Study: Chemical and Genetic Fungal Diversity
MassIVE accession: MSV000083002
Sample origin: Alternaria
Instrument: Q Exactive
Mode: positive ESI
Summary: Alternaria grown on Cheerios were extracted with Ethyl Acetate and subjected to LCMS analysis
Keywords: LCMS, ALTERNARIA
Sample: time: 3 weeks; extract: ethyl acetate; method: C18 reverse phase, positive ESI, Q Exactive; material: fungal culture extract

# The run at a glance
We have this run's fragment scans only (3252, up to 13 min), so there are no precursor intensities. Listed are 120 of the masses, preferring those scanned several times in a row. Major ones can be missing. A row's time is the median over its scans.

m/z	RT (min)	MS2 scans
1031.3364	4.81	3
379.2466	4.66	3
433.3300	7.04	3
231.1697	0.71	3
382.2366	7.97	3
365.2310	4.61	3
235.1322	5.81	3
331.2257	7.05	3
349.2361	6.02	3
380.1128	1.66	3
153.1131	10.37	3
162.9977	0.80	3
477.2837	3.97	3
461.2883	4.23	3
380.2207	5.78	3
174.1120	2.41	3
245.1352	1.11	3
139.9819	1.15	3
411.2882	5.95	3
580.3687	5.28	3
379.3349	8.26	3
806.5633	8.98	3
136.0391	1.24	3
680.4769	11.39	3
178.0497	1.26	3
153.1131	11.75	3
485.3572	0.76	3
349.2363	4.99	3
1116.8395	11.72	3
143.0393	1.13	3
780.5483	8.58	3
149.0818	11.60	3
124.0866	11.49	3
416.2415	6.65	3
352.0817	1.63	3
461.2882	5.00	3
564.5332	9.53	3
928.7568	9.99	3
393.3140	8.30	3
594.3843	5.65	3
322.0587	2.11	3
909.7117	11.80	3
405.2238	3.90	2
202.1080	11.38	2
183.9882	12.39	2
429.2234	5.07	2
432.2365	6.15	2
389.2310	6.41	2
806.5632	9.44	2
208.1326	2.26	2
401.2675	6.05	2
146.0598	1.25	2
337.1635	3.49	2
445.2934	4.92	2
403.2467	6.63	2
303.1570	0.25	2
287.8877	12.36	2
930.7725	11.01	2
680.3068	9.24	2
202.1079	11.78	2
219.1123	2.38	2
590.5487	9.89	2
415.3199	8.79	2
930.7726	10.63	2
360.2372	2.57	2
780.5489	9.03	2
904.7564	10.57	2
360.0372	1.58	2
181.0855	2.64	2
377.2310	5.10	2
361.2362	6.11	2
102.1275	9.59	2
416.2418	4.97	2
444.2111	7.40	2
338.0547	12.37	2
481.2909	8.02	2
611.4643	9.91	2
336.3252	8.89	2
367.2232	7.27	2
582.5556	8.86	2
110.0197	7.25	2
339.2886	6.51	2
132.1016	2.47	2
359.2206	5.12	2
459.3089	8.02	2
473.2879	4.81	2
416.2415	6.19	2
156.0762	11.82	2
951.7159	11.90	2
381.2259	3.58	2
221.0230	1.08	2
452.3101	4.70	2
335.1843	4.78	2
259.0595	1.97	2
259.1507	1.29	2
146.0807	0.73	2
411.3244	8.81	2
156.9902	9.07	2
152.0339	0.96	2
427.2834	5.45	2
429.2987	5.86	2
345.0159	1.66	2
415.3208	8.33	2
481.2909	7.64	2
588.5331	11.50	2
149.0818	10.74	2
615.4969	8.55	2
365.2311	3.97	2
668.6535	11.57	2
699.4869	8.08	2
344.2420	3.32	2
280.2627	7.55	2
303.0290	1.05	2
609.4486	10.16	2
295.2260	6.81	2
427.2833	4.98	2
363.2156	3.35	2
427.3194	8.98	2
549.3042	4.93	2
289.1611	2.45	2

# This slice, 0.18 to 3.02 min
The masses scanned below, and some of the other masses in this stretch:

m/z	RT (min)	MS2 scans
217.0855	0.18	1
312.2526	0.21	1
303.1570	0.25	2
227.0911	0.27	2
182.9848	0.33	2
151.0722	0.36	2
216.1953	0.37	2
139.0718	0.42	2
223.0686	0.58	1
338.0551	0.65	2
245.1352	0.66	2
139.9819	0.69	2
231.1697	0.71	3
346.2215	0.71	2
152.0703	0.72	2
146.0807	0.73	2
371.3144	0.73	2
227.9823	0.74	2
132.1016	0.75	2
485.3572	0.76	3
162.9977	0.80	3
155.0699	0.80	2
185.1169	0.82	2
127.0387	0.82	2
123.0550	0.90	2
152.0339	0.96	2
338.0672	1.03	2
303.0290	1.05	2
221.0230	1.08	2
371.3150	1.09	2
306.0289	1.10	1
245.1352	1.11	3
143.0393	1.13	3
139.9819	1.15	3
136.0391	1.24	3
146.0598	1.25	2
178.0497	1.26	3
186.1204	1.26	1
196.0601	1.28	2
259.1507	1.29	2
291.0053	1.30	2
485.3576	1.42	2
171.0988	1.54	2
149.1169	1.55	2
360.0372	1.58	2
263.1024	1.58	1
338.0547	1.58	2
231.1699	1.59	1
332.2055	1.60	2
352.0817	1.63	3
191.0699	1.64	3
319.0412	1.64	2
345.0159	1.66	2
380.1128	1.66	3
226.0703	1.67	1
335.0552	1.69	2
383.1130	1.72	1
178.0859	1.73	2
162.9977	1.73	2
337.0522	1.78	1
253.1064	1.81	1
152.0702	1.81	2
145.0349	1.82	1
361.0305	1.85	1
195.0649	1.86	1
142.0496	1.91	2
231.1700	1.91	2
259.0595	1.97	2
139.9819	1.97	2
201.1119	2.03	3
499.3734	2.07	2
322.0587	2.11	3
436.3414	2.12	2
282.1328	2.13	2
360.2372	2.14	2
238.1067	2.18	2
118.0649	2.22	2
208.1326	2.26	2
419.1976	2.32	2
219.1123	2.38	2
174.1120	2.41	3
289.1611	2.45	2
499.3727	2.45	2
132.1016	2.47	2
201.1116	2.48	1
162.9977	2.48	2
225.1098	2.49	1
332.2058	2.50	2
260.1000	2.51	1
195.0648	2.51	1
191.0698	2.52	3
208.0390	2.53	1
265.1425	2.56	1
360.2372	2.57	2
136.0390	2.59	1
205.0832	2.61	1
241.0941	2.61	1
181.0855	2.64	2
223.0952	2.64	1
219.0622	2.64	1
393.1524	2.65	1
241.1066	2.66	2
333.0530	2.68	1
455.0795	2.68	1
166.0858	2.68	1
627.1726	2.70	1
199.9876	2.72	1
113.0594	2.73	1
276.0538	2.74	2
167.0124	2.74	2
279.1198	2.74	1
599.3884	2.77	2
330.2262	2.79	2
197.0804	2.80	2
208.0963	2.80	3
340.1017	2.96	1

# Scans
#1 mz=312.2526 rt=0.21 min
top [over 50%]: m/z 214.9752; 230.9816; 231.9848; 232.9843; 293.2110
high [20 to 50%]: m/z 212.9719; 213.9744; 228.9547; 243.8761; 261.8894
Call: Best ion formula, uncertain: C18H34NO3+. Much of the strong signal is not assigned to this ion.

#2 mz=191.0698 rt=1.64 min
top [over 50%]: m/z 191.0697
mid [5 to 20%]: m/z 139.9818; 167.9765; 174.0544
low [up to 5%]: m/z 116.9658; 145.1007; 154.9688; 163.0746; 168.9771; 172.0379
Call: Best ion formula, uncertain: C11H11O3+. This scan alone may not settle the call.

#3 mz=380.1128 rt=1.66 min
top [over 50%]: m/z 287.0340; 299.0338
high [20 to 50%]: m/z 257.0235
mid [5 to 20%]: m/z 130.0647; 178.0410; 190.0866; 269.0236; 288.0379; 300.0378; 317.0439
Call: Small ions: 130.0647 C9H8N+.

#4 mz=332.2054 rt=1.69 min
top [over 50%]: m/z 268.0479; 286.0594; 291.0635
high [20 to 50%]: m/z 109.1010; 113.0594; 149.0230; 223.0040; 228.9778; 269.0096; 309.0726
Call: Best ion formula, uncertain: C16H30NO6+. This scan alone may not settle the call. Much of the strong signal is not assigned to this ion.

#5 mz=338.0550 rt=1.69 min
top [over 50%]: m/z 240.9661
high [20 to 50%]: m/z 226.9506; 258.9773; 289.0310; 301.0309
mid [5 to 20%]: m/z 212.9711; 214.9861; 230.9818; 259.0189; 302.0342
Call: Likely inorganic or metal-containing ion. This scan alone may not settle the call. Estimated probability 0.78.

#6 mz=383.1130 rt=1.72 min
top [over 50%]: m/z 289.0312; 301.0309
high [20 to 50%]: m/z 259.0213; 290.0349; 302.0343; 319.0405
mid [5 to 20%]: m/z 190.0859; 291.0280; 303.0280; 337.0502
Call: Unknown.

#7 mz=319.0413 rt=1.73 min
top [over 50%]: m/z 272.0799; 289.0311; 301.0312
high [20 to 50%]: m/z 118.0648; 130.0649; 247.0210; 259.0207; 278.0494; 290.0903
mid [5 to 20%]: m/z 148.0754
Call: Best ion formula, uncertain: C13H12NaO8+. This scan alone may not settle the call. Much of the strong signal is not assigned to this ion.

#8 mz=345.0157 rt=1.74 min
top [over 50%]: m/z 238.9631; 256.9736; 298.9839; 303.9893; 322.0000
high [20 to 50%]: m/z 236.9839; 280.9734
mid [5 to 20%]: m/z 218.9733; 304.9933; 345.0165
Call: Likely inorganic or metal-containing ion. Estimated probability 0.80.

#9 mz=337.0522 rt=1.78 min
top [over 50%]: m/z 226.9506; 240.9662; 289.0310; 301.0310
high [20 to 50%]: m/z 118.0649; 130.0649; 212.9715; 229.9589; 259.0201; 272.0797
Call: Best ion formula, uncertain: C13H17Cl2N2O4+. What was isolated is the M+2 isotope of that ion.

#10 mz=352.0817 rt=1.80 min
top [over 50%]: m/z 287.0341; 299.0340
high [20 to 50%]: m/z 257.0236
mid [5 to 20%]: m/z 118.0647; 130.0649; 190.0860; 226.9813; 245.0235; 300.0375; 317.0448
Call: [M+NH4]+ of C13H16Cl2N2O4; best candidate, uncertain: CC(=O)Nc1ccc(C(O)C(CO)NC(=O)C(Cl)Cl)cc1. Estimated probability 0.67.
Annotated peaks:
  118.0647 C8H8N+
  130.0649 C9H8N+
  190.0860 C11H12NO2+
  245.0235 C10H11Cl2N2O+
  257.0236 C11H11Cl2N2O+
  287.0341 C12H13Cl2N2O2+
  299.0340 C13H13Cl2N2O2+ (loss of 2 H2O + NH3)
  317.0448 C13H15Cl2N2O3+ (loss of H2O + NH3)
Chance of each structure for C13H16Cl2N2O4 [M+NH4]+:
  CC(=O)Nc1ccc(C(O)C(CO)NC(=O)C(Cl)Cl)cc1, p=67%
  CC(=O)Nc1cccc(C(O)C(CO)NC(=O)C(Cl)Cl)c1 (in silico), p=3%
  none of these, p=30%

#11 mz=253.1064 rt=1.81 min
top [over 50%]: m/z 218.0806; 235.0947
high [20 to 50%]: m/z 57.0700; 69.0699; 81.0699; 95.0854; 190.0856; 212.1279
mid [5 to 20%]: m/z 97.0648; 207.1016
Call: Likely formula C13H16O5 ([M+H]+, ion C13H17O5+).

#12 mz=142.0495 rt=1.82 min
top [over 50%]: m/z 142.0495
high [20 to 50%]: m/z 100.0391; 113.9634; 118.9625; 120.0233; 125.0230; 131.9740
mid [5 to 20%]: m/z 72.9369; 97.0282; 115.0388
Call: Composition C6H8NO3+; not identified further. This scan alone may not settle the call.

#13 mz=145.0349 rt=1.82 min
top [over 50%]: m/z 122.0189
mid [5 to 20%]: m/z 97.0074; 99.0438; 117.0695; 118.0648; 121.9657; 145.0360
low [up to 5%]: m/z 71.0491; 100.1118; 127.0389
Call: Small ions: 99.0438 C5H7O2+.

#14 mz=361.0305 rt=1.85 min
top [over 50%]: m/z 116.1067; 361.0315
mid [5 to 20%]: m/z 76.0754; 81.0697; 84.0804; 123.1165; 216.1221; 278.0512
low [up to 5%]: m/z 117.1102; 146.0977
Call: Small ions: 123.1165 C9H15+, 116.1067 C6H14NO+, 84.0804 C5H10N+, 81.0697 C6H9+, 76.0754 C3H10NO+.

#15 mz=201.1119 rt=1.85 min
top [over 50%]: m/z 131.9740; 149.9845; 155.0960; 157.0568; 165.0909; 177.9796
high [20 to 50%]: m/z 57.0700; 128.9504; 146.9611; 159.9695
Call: Best ion formula, uncertain: C10H17O4+. This scan alone may not settle the call. Much of the strong signal is not assigned to this ion.

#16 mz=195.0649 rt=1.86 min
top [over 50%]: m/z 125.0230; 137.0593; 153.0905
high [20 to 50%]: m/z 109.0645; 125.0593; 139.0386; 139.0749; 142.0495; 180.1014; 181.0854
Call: Likely formula C10H10O4 ([M+H]+, ion C10H11O4+). Estimated probability 0.80.
Annotated peaks:
  109.0645 C7H9O+ (loss of C3H2O3)
  125.0230 C6H5O3+ (loss of C4H6O)
  125.0593 C7H9O2+ (loss of C3H2O2)
  137.0593 C8H9O2+ (loss of C2H2O2)
  139.0386 C7H7O3+ (loss of C3H4O)
  139.0749 C8H11O2+ (loss of C2O2)

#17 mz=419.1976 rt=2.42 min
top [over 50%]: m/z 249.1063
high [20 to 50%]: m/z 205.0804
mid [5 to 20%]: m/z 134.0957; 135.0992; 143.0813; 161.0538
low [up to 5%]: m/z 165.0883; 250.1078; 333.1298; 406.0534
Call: Small ions: 143.0813 C6H11N2O2+, 134.0957 C9H12N+.

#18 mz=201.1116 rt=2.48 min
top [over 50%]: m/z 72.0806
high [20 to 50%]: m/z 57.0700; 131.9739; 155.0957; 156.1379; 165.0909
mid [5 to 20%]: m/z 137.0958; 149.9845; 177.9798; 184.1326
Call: Composition C10H17O4+; not identified further. This scan alone may not settle the call.

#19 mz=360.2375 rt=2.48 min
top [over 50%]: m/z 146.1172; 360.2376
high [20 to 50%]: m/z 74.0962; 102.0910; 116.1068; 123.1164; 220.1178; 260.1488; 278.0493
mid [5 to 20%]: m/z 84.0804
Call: Likely formula C18H33NO6 ([M+H]+, ion C18H34NO6+). This scan alone may not settle the call. Estimated probability 0.90.
Annotated peaks:
  74.0962 C4H12N+
  84.0804 C5H10N+
  102.0910 C5H12NO+
  116.1068 C6H14NO+
  123.1164 C9H15+
  146.1172 C7H16NO2+
  220.1178 C9H18NO5+
  260.1488 C12H22NO5+
  360.2376 C18H34NO6+ (precursor)

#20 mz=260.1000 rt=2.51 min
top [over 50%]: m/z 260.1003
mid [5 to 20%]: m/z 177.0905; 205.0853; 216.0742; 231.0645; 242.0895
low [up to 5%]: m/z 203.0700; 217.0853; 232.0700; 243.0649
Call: Losses from the precursor: H2O to 242.0895.

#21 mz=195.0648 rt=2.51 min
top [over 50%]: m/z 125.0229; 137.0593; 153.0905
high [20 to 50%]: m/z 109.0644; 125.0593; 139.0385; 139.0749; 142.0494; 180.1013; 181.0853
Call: Likely formula C10H10O4 ([M+H]+, ion C10H11O4+). Estimated probability 0.80.
Annotated peaks:
  109.0644 C7H9O+ (loss of C3H2O3)
  125.0229 C6H5O3+ (loss of C4H6O)
  125.0593 C7H9O2+ (loss of C3H2O2)
  137.0593 C8H9O2+ (loss of C2H2O2)
  139.0385 C7H7O3+ (loss of C3H4O)
  139.0749 C8H11O2+ (loss of C2O2)

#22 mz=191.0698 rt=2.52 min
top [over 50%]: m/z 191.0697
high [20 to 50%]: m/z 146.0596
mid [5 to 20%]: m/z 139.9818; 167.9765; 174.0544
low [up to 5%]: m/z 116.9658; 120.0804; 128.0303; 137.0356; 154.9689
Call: Best ion formula, uncertain: C11H11O3+. This scan alone may not settle the call.

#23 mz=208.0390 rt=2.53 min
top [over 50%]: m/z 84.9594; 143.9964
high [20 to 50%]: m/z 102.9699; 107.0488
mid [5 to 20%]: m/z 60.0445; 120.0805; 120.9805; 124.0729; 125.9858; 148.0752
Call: Reads as calcium adduct ion (CaC7H10N3O2+). This scan alone may not settle the call. Estimated probability 0.79.

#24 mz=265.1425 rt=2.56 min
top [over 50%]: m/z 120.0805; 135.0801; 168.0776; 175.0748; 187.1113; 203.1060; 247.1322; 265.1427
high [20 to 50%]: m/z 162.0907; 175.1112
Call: Losses from the precursor: H2O to 247.1322. Small ions: 135.0801 C9H11O+, 120.0805 C8H10N+. Possible markers: 120.0805 (phenylalanine immonium).

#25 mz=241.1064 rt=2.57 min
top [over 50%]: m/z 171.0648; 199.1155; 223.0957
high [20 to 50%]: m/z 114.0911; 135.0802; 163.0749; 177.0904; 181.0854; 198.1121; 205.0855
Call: Likely formula C12H16O5 ([M+H]+, ion C12H17O5+). Estimated probability 0.96.
Annotated peaks:
  135.0802 C9H11O+
  163.0749 C10H11O2+ (loss of C2H6O3)
  171.0648 C8H11O4+ (loss of C4H6O)
  177.0904 C11H13O2+ (loss of CH2O2 + H2O)
  181.0854 C10H13O3+ (loss of C2H4O2)
  205.0855 C12H13O3+ (loss of 2 H2O)
  223.0957 C12H15O4+ (loss of H2O)

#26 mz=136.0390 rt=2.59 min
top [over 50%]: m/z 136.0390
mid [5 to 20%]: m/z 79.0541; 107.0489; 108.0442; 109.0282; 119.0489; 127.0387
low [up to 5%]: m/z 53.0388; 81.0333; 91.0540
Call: Composition C7H6NO2+; not identified further.

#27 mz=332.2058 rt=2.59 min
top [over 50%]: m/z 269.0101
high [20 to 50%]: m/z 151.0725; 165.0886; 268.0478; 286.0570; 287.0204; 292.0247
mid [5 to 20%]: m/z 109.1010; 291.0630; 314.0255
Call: Best ion formula, uncertain: C16H30NO6+. This scan alone may not settle the call. Much of the strong signal is not assigned to this ion.

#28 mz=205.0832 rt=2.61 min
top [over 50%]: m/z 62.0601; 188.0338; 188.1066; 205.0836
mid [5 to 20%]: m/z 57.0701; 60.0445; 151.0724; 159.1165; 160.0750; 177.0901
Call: Best ion formula, uncertain: C10H14NaO3+. This scan alone may not settle the call. Much of the strong signal is not assigned to this ion.

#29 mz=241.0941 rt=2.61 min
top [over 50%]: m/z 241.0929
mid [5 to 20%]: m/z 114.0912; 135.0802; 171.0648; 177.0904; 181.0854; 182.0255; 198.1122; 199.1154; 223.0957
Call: Likely formula C12H14N2O2 ([M+Na]+, ion C12H14N2NaO2+). Another ion of the same compound would help confirm this. Estimated probability 0.86.
Annotated peaks:
  114.0912 C6H12NO+
  135.0802 C9H11O+
  171.0648 C9H10NNaO+•
  177.0904 C11H13O2+ (loss of CHN2Na)
  181.0854 C11H12NNa+•
  241.0929 C12H14N2NaO2+ (precursor)

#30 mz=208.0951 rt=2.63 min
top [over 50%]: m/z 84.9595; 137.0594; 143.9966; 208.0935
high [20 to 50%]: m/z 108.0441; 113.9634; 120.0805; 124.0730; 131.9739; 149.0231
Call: Small ions: 137.0594 C8H9O2+, 120.0805 C8H10N+, 108.0441 C6H6NO+. Possible markers: 120.0805 (phenylalanine immonium).

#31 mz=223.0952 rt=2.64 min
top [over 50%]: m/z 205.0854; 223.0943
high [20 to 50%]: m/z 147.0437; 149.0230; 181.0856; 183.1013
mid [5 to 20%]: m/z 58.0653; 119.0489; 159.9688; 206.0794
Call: Losses from the precursor: H2O to 205.0854, C2H2O to 181.0856. Small ions: 58.0653 C3H8N+.

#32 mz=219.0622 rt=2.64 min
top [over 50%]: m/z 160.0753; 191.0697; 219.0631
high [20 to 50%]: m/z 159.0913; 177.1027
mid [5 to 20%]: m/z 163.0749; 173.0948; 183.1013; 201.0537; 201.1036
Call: Best ion formula, uncertain: C10H12NaO4+.

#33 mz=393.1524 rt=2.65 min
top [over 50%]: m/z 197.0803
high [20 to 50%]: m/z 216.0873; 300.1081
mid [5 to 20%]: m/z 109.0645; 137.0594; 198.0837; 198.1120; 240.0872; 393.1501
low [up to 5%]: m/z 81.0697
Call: Best ion formula, uncertain: C20H25O8+. This scan alone may not settle the call. Estimated probability 0.83.
Annotated peaks:
  81.0697 C6H9+
  109.0645 C7H9O+
  137.0594 C8H9O2+
  197.0803 C10H13O4+
  393.1501 C20H25O8+ (precursor)

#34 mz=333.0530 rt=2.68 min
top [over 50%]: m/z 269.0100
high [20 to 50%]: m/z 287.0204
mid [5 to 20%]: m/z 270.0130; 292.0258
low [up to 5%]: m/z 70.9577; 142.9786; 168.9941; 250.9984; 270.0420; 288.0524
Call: Best ion formula, uncertain: C15H13N2O5S+. Another ion of the same compound would help confirm this. Much of the strong signal is not assigned to this ion.

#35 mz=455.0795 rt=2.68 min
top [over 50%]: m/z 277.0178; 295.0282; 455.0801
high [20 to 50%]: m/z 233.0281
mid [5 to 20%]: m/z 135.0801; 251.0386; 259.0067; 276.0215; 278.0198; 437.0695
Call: Losses from the precursor: H2O to 437.0695. Formula candidates: C13H20N4O12P+, score 0.71. If right, neutral C13H19N4O12P, [M+H]+. Assuming C13H20N4O12P+: fragment formulas: 437.0695 C13H18N4O11P+, 276.0215 C4H11N3O9P+, 135.0801 C9H11O+.

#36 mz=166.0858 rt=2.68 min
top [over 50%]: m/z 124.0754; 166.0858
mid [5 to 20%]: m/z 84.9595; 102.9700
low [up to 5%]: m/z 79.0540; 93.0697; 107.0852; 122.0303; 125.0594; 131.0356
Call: Tentatively Methacetin, COc1ccc(NC(C)=O)cc1 or a related isomer (C9H11NO2, [M+H]+). Estimated probability 0.62.
Annotated peaks:
  79.0540 C6H7+ (loss of C3H5NO2)
  93.0697 C7H9+ (loss of C2H3NO2)
  107.0852 C8H11+ (loss of CHNO2)
  124.0754 C7H10NO+ (loss of C2H2O)
  125.0594 C7H9O2+ (loss of C2H3N)
  166.0858 C9H12NO2+ (precursor)
Chance of each structure for C9H11NO2 [M+H]+:
  Methacetin, COc1ccc(NC(C)=O)cc1, p=26%
  none of these, p=74%

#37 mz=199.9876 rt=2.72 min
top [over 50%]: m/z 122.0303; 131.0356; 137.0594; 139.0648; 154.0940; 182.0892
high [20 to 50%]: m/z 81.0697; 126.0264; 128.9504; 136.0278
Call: Reads as iron adduct ion (FeC5H8N2O3+). This scan alone may not settle the call. Estimated probability 0.93.

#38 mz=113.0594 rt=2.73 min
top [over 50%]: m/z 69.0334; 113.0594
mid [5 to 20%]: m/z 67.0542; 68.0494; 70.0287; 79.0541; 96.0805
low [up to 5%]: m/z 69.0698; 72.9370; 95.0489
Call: [M+H-H2O]+ of C6H10O3; best candidate, uncertain: (Hydroxyethyl)methacrylate, C=C(C)C(=O)OCCO. Estimated probability 0.66.
Annotated peaks:
  67.0542 C5H7+ (loss of CH2O2)
  69.0334 C4H5O+ (loss of C2H4O)
  69.0698 C5H9+ (loss of CO2)
  95.0489 C6H7O+ (loss of H2O)
  113.0594 C6H9O2+ (precursor)
Chance of each structure for C6H10O3 [M+H-H2O]+:
  (Hydroxyethyl)methacrylate, C=C(C)C(=O)OCCO, p=66%
  none of these, p=34%

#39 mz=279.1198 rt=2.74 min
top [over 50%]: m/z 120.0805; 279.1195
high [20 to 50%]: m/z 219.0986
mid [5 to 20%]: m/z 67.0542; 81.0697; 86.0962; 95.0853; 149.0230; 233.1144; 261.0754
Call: Losses from the precursor: CH2O2 to 233.1144, C2H4O2 to 219.0986. Small ions: 120.0805 C8H10N+, 95.0853 C7H11+, 86.0962 C5H12N+, 81.0697 C6H9+, 67.0542 C5H7+. Possible markers: 120.0805 (phenylalanine immonium), 86.0962 (leucine or isoleucine immonium).

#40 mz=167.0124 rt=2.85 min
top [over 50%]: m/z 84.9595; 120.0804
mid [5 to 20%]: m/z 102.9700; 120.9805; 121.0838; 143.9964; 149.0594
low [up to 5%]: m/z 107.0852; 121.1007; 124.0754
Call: Reads as calcium adduct ion (CaC5H7N2O2+). This scan alone may not settle the call. Estimated probability 0.84.

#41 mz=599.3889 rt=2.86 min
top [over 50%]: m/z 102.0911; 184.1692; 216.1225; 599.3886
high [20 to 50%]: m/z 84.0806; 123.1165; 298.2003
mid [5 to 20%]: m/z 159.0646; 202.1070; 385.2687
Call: Formula candidates: C31H55N2O9+, score 0.62. Assuming C31H55N2O9+: fragments: 385.2687 C20H37N2O5+, 298.2003 C16H28NO4+, 216.1225 C10H18NO4+, 202.1070 C9H16NO4+, 184.1692 C11H22NO+, 159.0646 C7H11O4+, 123.1165 C9H15+, 102.0911 C5H12NO+, 84.0806 C5H10N+.

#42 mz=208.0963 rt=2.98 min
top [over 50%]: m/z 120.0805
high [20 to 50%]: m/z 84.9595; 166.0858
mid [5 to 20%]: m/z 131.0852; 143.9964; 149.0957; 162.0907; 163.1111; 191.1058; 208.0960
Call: [M+H]+ of C11H13NO3, probably N-acetylphenylalanine, CC(=O)NC(Cc1ccccc1)C(=O)O. Estimated probability 0.79.
Annotated peaks:
  120.0805 C8H10N+ phenylalanine immonium
  131.0852 C10H11+ (loss of CH3NO3)
  149.0957 C10H13O+ (loss of CHNO2)
  162.0907 C10H12NO+ (loss of CH2O2)
  166.0858 C9H12NO2+ (loss of C2H2O)
  208.0960 C11H14NO3+ (precursor)
Chance of each structure for C11H13NO3 [M+H]+:
  N-acetylphenylalanine, CC(=O)NC(Cc1ccccc1)C(=O)O, p=79%
  none of these, p=21%

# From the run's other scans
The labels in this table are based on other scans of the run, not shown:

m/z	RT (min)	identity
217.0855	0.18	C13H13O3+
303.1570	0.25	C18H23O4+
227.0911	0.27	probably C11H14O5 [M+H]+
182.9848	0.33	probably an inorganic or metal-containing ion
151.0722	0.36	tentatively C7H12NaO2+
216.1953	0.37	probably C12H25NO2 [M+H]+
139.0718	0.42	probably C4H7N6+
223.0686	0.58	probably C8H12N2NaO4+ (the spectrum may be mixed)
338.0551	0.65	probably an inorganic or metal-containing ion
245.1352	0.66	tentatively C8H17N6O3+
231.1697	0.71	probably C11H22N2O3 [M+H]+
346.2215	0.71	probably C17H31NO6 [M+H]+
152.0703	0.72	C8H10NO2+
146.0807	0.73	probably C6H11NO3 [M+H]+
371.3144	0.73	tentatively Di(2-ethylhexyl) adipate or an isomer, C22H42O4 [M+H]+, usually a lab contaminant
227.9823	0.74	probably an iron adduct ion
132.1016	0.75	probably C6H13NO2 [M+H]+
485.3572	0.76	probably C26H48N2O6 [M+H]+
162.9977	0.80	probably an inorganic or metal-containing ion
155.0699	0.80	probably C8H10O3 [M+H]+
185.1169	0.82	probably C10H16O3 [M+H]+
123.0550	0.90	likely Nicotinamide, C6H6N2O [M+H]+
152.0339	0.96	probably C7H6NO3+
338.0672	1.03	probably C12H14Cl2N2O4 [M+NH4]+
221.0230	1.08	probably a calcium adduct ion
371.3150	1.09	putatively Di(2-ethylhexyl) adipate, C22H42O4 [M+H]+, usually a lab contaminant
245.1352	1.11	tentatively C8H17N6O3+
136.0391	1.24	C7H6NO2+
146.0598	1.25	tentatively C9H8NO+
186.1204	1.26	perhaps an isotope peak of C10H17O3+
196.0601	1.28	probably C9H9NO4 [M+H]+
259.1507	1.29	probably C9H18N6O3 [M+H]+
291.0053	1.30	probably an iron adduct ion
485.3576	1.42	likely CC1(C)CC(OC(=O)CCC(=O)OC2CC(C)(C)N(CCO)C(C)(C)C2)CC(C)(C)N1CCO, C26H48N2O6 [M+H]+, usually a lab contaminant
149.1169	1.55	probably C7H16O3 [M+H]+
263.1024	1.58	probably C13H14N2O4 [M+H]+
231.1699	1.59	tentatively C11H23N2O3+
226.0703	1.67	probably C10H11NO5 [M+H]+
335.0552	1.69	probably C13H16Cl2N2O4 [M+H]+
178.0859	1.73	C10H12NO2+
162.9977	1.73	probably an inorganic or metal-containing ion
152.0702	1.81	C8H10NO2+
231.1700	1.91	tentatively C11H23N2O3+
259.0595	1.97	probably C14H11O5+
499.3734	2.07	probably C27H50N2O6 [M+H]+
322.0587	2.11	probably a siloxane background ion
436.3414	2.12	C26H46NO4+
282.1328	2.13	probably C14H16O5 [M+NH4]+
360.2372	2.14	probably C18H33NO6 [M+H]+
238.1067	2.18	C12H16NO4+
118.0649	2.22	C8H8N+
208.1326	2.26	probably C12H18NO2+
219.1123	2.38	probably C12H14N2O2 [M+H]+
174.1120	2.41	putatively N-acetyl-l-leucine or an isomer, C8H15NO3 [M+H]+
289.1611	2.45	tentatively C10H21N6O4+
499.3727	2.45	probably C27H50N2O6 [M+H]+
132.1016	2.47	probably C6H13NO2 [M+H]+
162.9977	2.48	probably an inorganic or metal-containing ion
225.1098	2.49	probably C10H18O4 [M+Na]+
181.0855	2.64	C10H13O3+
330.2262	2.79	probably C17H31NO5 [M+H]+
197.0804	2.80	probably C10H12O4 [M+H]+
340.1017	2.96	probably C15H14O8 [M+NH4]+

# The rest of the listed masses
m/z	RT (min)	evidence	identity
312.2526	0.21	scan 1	tentatively C18H34NO3+ (the spectrum may be mixed)
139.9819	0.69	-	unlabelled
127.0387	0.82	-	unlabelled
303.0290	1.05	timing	probably [M+H-H2O]+ of the molecule that gives 338.0672 (C12H14Cl2N2O4)
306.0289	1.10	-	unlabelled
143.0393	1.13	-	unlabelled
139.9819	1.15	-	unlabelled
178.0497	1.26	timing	probably [M+H-H2O]+ of the molecule that gives 196.0601 (C9H9NO4)
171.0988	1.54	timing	probably [M+Na]+ of the molecule that gives 149.1169 (C7H16O3)
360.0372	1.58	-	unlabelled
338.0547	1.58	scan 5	probably an inorganic or metal-containing ion
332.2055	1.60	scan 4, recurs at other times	tentatively C16H30NO6+ (the spectrum may be mixed) (perhaps background, or a peak's tail)
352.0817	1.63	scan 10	tentatively CC(=O)Nc1ccc(C(O)C(CO)NC(=O)C(Cl)Cl)cc1, C13H16Cl2N2O4 [M+NH4]+
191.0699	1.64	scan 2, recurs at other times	tentatively C11H11O3+ (perhaps background, or a peak's tail)
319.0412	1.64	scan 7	tentatively C13H12NaO8+ (the spectrum may be mixed)
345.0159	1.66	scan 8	probably an inorganic or metal-containing ion
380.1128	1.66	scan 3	unlabelled
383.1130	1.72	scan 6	unlabelled
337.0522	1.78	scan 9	perhaps an isotope peak of C13H17Cl2N2O4+
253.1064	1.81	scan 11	probably C13H16O5 [M+H]+
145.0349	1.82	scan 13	unlabelled
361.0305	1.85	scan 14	unlabelled
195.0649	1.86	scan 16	probably C10H10O4 [M+H]+
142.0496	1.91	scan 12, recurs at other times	probably C6H8NO3+ (perhaps background, or a peak's tail)
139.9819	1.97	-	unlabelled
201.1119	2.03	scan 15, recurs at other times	tentatively C10H17O4+ (the spectrum may be mixed) (perhaps background, or a peak's tail)
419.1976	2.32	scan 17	unlabelled
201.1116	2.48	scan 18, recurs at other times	probably C10H17O4+ (perhaps background, or a peak's tail)
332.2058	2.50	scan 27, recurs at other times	tentatively C16H30NO6+ (the spectrum may be mixed) (perhaps background, or a peak's tail)
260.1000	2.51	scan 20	unlabelled
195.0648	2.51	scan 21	probably C10H10O4 [M+H]+
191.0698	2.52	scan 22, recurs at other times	tentatively C11H11O3+ (perhaps background, or a peak's tail)
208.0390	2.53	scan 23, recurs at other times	probably a calcium adduct ion (perhaps background, or a peak's tail)
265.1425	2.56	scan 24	unlabelled
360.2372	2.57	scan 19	probably C18H33NO6 [M+H]+
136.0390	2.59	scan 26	probably C7H6NO2+
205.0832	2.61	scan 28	tentatively C10H14NaO3+ (the spectrum may be mixed)
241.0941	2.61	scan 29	probably C12H14N2O2 [M+Na]+
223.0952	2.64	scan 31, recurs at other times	unlabelled (perhaps background, or a peak's tail)
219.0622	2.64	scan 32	tentatively C10H12NaO4+
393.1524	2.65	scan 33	tentatively C20H25O8+
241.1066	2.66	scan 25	probably C12H16O5 [M+H]+
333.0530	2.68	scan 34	tentatively C15H13N2O5S+ (the spectrum may be mixed)
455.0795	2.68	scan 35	unlabelled
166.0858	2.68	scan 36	tentatively Methacetin or an isomer, C9H11NO2 [M+H]+
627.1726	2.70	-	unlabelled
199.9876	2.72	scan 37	probably an iron adduct ion
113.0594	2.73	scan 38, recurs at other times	tentatively (Hydroxyethyl)methacrylate, C6H10O3 [M+H-H2O]+, usually a lab contaminant (perhaps background, or a peak's tail)
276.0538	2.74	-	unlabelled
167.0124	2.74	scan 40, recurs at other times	probably a calcium adduct ion (perhaps background, or a peak's tail)
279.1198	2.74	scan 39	unlabelled
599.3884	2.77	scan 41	unlabelled
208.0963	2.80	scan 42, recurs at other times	likely N-acetylphenylalanine, C11H13NO3 [M+H]+ (perhaps background, or a peak's tail)

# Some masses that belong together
- At 1.03 min, 2 masses probably come from one molecule, C12H14Cl2N2O4: 338.0672 [M+NH4]+ and 303.0290 [M+H-H2O]+.
- At 1.28 min, 2 masses probably come from one molecule, C9H9NO4: 196.0601 [M+H]+ and 178.0497 [M+H-H2O]+.
- At 1.55 min, 2 masses probably come from one molecule, C7H16O3: 149.1169 [M+H]+ and 171.0988 [M+Na]+.